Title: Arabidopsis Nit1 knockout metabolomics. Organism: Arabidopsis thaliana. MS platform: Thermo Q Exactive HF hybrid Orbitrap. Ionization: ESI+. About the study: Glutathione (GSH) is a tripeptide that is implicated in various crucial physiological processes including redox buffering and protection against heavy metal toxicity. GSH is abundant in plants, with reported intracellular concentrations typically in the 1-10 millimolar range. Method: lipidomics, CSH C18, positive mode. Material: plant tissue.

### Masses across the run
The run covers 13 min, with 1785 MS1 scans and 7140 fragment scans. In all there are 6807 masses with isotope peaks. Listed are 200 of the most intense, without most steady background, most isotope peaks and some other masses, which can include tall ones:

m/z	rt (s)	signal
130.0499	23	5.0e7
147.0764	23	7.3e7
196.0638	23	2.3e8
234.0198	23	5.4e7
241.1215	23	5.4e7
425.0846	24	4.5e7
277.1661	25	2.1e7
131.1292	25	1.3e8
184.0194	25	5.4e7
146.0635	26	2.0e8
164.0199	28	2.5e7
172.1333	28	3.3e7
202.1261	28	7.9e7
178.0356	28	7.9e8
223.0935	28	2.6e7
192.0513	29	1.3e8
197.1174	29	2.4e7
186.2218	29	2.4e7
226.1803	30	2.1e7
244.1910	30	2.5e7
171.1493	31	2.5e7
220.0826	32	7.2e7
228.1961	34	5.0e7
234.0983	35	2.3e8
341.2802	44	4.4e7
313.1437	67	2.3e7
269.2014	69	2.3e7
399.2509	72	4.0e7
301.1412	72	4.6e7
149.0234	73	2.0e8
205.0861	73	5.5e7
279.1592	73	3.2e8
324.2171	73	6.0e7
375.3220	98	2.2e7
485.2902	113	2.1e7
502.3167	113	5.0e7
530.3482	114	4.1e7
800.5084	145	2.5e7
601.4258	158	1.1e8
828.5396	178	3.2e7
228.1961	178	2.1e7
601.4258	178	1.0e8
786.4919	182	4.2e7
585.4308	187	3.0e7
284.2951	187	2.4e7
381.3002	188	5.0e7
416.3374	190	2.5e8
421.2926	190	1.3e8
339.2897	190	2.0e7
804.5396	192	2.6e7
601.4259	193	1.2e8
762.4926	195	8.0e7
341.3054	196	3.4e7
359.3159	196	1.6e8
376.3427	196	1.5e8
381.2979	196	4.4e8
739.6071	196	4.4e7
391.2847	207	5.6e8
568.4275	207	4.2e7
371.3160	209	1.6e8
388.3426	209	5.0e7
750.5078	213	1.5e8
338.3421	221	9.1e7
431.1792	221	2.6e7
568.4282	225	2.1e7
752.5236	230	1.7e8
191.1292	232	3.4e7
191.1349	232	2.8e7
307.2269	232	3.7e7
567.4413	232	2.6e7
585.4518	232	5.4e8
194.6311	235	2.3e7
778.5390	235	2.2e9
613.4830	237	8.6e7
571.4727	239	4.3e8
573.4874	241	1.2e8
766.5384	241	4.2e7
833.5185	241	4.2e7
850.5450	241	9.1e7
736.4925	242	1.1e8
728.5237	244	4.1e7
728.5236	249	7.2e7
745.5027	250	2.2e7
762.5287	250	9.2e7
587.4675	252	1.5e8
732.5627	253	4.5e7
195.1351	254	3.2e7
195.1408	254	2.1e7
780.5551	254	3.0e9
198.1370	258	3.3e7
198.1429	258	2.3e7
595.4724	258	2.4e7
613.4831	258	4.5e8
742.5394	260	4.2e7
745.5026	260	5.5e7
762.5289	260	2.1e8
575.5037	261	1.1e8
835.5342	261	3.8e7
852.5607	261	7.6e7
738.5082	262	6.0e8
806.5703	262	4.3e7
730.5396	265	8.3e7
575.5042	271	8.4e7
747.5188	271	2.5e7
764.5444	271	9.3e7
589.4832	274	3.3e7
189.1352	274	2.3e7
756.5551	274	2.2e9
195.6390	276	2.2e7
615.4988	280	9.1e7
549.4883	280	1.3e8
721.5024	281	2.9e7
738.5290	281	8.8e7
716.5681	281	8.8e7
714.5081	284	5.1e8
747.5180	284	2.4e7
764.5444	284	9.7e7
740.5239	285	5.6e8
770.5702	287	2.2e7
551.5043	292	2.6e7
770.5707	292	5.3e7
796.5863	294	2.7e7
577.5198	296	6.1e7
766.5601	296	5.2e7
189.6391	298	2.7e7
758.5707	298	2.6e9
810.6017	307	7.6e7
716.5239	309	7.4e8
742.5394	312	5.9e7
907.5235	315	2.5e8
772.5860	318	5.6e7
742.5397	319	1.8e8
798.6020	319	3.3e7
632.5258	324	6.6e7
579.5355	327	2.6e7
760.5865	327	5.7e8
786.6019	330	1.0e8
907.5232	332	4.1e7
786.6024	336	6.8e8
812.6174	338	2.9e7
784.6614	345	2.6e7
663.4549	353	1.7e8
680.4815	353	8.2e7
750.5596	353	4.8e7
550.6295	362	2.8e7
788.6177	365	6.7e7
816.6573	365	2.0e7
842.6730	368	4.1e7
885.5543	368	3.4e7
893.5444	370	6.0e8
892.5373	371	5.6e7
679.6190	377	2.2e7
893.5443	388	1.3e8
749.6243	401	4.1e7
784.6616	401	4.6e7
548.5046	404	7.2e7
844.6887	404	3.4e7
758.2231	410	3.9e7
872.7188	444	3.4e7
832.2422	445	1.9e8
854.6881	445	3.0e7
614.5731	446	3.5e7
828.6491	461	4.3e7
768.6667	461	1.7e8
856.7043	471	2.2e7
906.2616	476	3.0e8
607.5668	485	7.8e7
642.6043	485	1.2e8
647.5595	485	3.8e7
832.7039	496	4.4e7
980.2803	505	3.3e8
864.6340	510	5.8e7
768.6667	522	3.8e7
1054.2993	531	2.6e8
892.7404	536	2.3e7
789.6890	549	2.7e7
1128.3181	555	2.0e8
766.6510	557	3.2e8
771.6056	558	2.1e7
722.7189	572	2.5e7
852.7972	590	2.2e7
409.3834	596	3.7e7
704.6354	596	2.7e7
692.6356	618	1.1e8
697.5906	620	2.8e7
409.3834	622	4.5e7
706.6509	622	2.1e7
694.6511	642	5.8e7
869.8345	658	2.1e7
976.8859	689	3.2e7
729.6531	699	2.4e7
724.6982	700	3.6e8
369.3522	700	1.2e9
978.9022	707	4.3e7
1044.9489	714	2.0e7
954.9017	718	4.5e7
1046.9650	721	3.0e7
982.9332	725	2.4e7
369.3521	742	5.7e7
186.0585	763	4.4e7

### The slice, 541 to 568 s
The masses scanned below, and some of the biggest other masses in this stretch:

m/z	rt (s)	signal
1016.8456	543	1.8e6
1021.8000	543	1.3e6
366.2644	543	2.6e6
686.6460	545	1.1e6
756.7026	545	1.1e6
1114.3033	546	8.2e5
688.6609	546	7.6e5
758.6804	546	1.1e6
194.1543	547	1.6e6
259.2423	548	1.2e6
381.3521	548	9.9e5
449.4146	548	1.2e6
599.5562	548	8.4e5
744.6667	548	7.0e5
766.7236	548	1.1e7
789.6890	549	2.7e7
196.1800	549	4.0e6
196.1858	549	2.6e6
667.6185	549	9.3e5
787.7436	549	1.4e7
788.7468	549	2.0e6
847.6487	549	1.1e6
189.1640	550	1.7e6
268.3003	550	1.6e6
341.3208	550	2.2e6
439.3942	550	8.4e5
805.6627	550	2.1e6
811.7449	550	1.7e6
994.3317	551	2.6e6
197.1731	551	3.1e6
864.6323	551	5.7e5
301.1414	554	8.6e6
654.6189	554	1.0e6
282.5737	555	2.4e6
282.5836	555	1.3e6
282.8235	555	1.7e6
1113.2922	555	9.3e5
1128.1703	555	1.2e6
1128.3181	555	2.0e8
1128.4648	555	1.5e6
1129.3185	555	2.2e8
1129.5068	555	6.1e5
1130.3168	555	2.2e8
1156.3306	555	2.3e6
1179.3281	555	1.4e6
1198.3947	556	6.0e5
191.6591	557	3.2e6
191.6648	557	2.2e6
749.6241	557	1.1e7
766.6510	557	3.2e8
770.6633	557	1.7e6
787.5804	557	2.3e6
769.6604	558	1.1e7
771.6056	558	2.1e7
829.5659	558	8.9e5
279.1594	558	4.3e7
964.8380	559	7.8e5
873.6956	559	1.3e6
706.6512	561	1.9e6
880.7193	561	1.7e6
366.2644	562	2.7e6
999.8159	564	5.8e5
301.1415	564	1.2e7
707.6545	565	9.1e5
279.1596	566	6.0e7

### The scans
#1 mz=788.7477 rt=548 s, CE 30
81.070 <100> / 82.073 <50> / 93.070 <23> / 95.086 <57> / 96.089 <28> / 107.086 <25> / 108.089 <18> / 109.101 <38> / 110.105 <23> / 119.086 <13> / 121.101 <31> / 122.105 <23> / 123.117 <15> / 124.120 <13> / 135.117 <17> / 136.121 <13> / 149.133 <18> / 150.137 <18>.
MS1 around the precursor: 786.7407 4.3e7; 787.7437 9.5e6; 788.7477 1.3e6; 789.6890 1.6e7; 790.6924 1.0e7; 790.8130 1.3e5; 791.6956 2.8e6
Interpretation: Small ions: 121.101 C9H13+, 109.101 C8H13+, 107.086 C8H11+, 95.086 C7H11+, 81.070 C6H9+. No formula scored well. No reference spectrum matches.

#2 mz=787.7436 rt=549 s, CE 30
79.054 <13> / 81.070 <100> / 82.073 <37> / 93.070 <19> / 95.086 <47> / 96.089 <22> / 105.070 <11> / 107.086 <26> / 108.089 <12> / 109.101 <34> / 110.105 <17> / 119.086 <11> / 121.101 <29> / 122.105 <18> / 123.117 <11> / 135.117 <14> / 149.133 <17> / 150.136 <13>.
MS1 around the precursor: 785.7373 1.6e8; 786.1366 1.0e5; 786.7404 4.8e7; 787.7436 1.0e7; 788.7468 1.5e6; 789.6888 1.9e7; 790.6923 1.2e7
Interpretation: Small ions: 121.101 C9H13+, 109.101 C8H13+, 107.086 C8H11+, 95.086 C7H11+, 81.070 C6H9+. No formula scored well. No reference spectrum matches.

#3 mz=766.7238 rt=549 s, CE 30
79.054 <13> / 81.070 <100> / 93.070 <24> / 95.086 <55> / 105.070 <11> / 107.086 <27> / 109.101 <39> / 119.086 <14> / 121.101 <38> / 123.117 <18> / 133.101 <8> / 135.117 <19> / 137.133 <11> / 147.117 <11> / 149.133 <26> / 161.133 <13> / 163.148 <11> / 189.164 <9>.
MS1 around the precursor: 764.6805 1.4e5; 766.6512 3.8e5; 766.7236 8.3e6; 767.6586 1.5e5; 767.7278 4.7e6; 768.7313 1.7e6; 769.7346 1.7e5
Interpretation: Small ions: 121.101 C9H13+, 109.101 C8H13+, 107.086 C8H11+, 95.086 C7H11+, 81.070 C6H9+. No formula scored well. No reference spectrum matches.

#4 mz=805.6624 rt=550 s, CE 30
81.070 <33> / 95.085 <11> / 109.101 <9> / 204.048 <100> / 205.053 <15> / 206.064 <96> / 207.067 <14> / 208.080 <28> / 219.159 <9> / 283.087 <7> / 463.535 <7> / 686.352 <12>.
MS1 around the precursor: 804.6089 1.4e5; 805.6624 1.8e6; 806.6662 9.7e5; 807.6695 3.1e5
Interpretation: Small ions: 109.101 C8H13+, 95.085 C7H11+, 81.070 C6H9+. No formula scored well. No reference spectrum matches.

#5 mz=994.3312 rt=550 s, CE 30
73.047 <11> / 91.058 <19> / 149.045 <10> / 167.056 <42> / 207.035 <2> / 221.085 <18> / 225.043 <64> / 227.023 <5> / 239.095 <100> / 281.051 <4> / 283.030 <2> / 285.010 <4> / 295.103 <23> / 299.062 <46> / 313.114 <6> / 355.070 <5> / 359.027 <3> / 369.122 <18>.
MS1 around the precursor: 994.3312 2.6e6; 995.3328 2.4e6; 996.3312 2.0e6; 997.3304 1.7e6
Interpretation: Likely siloxane background ion. (p = 0.95)

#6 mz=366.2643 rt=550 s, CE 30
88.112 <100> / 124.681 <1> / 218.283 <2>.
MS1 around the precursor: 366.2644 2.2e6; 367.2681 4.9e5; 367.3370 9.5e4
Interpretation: The ion is C21H36NO4+. This scan alone may not settle the call. (p = 0.95)

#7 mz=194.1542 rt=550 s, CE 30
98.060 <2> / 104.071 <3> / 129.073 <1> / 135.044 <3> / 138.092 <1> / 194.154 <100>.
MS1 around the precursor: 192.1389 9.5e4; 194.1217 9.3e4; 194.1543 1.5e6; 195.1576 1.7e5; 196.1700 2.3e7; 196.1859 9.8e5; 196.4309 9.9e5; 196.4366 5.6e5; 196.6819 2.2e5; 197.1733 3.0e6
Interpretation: Losses from the precursor: C4H8 to 138.092. Small ions: 98.060 C5H8NO+. No formula scored well. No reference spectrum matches.

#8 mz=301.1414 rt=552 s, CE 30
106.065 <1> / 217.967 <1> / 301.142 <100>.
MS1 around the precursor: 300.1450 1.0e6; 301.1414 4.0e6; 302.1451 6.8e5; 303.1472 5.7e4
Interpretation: Tentative composition C16H22NaO4+. This scan alone may not settle the call.

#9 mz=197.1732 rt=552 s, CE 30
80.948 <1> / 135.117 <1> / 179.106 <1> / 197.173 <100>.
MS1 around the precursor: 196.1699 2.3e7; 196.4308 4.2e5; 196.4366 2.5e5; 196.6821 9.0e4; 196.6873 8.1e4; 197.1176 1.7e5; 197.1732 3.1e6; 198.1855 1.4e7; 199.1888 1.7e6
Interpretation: The ion is C12H22NO+. The selected precursor is its M+1 isotope peak.

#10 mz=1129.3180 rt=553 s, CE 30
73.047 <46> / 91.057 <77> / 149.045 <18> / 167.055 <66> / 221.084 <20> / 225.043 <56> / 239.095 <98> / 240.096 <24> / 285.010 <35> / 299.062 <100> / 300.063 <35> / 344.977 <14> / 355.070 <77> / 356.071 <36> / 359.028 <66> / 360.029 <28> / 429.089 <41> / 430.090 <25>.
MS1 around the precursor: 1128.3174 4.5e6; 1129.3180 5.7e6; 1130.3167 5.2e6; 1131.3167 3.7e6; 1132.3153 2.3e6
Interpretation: Likely siloxane background ion. (p = 0.95)

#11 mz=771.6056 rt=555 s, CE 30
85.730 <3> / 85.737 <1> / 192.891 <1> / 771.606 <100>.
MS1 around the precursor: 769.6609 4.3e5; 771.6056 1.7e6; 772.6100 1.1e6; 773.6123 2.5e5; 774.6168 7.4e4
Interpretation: Tentative composition C53H80NaO2+. This ion alone may not settle the call.

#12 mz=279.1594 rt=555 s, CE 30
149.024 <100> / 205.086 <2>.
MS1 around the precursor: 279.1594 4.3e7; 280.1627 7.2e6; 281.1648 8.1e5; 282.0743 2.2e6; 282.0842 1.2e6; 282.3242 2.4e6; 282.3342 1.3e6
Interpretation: [M+H]+ of C16H22O4; a weak lead is Dibutyl phthalate, CCCCOC(=O)c1ccccc1C(=O)OCCCC or something close to it. (p = 0.64).
Chance of each structure for C16H22O4 [M+H]+: Dibutyl phthalate, CCCCOC(=O)c1ccccc1C(=O)OCCCC: 0.48; Diisobutyl phthalate, CC(C)COC(=O)c1ccccc1C(=O)OCC(C)C: 0.07; Octyl hydrogen phthalate, CCCCCCCCOC(=O)c1ccccc1C(=O)O: 0.05; MEHP, CCCCC(CC)COC(=O)c1ccccc1C(=O)O: 0.04; none of these: 0.36

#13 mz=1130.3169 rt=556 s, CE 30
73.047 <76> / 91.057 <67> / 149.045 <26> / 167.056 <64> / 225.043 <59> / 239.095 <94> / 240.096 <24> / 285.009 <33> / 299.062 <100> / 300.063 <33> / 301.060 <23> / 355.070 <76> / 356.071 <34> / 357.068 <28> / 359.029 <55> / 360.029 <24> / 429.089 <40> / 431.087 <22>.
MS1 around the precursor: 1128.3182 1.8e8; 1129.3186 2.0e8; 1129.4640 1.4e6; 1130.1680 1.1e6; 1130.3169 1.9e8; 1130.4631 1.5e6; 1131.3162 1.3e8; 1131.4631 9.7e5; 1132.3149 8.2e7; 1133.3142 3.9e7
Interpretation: Likely siloxane background ion. (p = 0.95)

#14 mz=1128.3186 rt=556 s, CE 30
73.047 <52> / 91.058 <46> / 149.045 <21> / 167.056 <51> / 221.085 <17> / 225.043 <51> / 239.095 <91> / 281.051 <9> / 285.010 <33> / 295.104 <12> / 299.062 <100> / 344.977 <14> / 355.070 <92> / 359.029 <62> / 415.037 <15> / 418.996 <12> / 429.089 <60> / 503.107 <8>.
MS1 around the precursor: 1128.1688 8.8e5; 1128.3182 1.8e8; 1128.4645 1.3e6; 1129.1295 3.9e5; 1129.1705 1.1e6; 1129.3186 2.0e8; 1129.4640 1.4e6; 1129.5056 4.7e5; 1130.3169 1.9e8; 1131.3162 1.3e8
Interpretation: Likely siloxane background ion. (p = 0.95)

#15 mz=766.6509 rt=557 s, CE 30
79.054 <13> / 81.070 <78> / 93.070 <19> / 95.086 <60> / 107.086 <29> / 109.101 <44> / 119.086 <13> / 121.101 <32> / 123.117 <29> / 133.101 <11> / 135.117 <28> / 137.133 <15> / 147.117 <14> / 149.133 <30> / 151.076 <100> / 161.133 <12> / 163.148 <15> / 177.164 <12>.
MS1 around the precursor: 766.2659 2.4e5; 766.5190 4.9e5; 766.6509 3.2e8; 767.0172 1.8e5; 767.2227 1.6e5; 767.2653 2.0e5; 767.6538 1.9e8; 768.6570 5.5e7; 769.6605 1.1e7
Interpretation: Appears at about the same time as scan 11, and together they fit one molecule, C53H80O2, as [M+Na]+ there and [M+NH4]+ here. Tentatively Plastoquinone, CC(C)=CCCC(C)=CCCC(C)=CCCC(C)=CCCC(C)=CCCC(C)=CCCC(C)=CCCC(C)=CCCC(C)=CCC1=CC(=O)C(C)=C(C)C1=O (C53H80O2, [M+NH4]+). (p = 0.67).
Chance of each structure for C53H80O2 [M+NH4]+: Plastoquinone, CC(C)=CCCC(C)=CCCC(C)=CCCC(C)=CCCC(C)=CCCC(C)=CCCC(C)=CCCC(C)=CCCC(C)=CCC1=CC(=O)C(C)=C(C)C1=O: 0.67; none of these: 0.33

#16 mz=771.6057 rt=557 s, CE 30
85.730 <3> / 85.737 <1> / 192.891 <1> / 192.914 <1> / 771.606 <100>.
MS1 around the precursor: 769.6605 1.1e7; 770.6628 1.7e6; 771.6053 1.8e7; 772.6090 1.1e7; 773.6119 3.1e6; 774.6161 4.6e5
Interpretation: Comes out with scan 15, and the two masses fit one molecule, C53H80O2, as [M+NH4]+ there and [M+Na]+ here. So this ion is probably C53H80NaO2+.

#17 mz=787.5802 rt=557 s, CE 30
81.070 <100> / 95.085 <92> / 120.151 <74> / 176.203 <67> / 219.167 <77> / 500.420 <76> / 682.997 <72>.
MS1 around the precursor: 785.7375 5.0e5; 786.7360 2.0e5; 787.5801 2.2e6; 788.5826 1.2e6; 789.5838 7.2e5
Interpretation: Elutes with scan 15, and the two masses fit one molecule, C53H80O2, as [M+NH4]+ there and [M+K]+ here. That would make the ion C53H80KO2+.

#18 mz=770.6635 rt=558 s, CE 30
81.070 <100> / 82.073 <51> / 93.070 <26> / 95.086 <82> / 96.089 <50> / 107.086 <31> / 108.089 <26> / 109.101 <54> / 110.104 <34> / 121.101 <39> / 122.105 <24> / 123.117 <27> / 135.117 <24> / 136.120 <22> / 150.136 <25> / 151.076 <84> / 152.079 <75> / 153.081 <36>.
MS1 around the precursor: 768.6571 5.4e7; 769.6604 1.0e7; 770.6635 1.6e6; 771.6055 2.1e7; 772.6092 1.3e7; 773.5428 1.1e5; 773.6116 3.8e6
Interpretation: Small ions: 151.076 C9H11O2+, 121.101 C9H13+, 109.101 C8H13+, 95.086 C7H11+, 81.070 C6H9+. No formula scored well. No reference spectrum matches.

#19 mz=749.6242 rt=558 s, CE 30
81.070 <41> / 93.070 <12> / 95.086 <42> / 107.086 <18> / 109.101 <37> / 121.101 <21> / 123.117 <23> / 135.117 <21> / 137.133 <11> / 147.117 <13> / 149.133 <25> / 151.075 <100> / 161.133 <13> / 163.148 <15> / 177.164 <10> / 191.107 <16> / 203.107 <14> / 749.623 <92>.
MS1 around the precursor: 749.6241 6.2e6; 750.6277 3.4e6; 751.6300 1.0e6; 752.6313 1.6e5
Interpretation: Tentative composition C53H81O2+. (p = 0.76).
Chance of each structure for C53H80O2 [M+H]+: Plastoquinone, CC(C)=CCCC(C)=CCCC(C)=CCCC(C)=CCCC(C)=CCCC(C)=CCCC(C)=CCCC(C)=CCCC(C)=CCC1=CC(=O)C(C)=C(C)C1=O: 0.23; CC(C)=CCCC(C)=CCCC(C)=CCCC(C)=CCCC(C)=CCCC=C(C)CCC(C)=CCCC(C)=CCCC(C)=CCC1=CC(=O)C(C)=C(C)C1=O: 0.04; none of these: 0.73

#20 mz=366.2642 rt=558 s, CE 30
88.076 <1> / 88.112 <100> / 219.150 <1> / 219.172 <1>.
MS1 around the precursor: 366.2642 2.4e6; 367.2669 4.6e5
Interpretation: Tentative composition C21H36NO4+. (p = 0.83)

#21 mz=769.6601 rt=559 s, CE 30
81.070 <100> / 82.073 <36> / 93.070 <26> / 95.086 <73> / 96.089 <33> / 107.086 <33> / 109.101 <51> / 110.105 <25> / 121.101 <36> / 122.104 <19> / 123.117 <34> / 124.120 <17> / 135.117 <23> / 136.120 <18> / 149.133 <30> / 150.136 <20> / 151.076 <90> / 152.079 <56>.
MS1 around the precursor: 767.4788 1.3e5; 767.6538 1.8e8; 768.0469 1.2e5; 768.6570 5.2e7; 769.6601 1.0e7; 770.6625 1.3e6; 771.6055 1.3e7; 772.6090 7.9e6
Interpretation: Small ions: 151.076 C9H11O2+, 121.101 C9H13+, 109.101 C8H13+, 95.086 C7H11+, 81.070 C6H9+. No formula scored well. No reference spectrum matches.

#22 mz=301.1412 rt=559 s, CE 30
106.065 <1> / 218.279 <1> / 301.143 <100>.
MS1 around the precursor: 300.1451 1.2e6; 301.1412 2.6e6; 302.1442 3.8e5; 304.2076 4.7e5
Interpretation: Tentative composition C16H22NaO4+. This scan alone may not settle the call.

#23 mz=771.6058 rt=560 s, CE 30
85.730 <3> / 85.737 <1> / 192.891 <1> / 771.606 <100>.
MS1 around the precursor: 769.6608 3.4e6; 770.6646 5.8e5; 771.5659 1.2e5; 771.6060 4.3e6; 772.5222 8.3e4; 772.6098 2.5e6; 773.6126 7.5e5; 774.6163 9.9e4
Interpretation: Comes out with scan 15, and together they fit one molecule, C53H80O2, as [M+NH4]+ there and [M+Na]+ here. That would make the ion C53H80NaO2+.

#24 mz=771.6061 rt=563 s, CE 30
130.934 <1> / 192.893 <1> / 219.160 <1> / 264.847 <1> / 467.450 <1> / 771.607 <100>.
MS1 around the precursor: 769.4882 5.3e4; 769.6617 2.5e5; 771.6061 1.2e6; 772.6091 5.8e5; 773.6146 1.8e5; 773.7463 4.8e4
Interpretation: Comes out with scan 15, and together they fit one molecule, C53H80O2, as [M+NH4]+ there and [M+Na]+ here. So this ion is probably C53H80NaO2+.

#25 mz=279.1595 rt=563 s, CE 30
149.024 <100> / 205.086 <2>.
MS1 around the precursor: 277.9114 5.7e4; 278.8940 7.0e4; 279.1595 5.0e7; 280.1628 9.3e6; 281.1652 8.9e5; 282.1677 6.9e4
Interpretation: [M+H]+ of C16H22O4; a weak lead is Dibutyl phthalate, CCCCOC(=O)c1ccccc1C(=O)OCCCC or something close to it. (p = 0.63).
Chance of each structure for C16H22O4 [M+H]+: Dibutyl phthalate, CCCCOC(=O)c1ccccc1C(=O)OCCCC: 0.48; Diisobutyl phthalate, CC(C)COC(=O)c1ccccc1C(=O)OCC(C)C: 0.07; Octyl hydrogen phthalate, CCCCCCCCOC(=O)c1ccccc1C(=O)O: 0.05; none of these: 0.40

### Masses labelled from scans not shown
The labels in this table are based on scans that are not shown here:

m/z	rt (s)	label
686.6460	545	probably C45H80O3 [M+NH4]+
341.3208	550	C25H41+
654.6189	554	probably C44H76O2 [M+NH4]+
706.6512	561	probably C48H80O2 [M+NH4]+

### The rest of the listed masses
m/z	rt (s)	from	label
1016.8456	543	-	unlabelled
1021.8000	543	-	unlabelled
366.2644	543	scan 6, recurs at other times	probably C21H36NO4+ (perhaps background, or a peak's tail)
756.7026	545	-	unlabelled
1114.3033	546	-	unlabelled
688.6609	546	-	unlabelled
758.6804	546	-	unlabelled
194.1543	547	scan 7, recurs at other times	unlabelled (perhaps background, or a peak's tail)
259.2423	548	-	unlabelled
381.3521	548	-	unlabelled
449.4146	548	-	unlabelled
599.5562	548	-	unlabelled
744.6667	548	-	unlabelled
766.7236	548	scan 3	unlabelled
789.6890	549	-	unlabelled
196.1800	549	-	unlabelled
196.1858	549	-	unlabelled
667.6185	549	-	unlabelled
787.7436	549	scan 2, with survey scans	probably an isotope peak of 784.7347
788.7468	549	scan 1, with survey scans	probably an isotope peak of 784.7347
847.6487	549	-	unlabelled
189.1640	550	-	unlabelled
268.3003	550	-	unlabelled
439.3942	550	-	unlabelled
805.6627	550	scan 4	unlabelled
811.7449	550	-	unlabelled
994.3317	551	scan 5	probably a siloxane background ion
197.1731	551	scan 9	perhaps an isotope peak of C12H22NO+
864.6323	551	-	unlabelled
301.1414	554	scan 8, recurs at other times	tentatively C16H22NaO4+ (perhaps background, or a peak's tail)
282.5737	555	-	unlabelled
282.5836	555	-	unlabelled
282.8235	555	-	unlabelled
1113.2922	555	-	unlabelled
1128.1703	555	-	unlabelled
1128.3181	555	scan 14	probably a siloxane background ion
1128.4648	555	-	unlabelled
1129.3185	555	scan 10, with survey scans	probably an isotope peak of 1128.3181
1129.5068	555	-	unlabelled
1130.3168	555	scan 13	probably a siloxane background ion
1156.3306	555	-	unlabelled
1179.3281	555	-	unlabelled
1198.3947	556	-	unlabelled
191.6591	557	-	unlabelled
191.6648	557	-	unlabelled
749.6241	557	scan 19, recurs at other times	tentatively C53H81O2+ (perhaps background, or a peak's tail)
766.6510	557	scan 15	tentatively Plastoquinone, C53H80O2 [M+NH4]+
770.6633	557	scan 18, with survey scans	probably an isotope peak of 766.6510
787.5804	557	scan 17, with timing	probably [M+K]+ of the molecule that gives 766.6510 (tentatively Plastoquinone)
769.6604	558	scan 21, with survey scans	probably an isotope peak of 766.6510
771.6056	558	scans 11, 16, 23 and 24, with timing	probably [M+Na]+ of the molecule that gives 766.6510 (tentatively Plastoquinone)
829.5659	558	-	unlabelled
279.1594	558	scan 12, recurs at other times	tentatively Dibutyl phthalate or an isomer, C16H22O4 [M+H]+, usually a lab contaminant (perhaps background, or a peak's tail)
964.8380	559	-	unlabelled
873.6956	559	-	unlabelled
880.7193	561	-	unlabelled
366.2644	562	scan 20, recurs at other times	tentatively C21H36NO4+ (perhaps background, or a peak's tail)
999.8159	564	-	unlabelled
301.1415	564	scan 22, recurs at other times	tentatively C16H22NaO4+ (perhaps background, or a peak's tail)
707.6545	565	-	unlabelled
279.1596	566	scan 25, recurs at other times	tentatively Dibutyl phthalate or an isomer, C16H22O4 [M+H]+, usually a lab contaminant (perhaps background, or a peak's tail)

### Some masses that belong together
- At 557 s, 3 masses probably come from one molecule, tentatively Plastoquinone (C53H80O2): 766.6510 [M+NH4]+, 771.6056 [M+Na]+ and 787.5804 [M+K]+.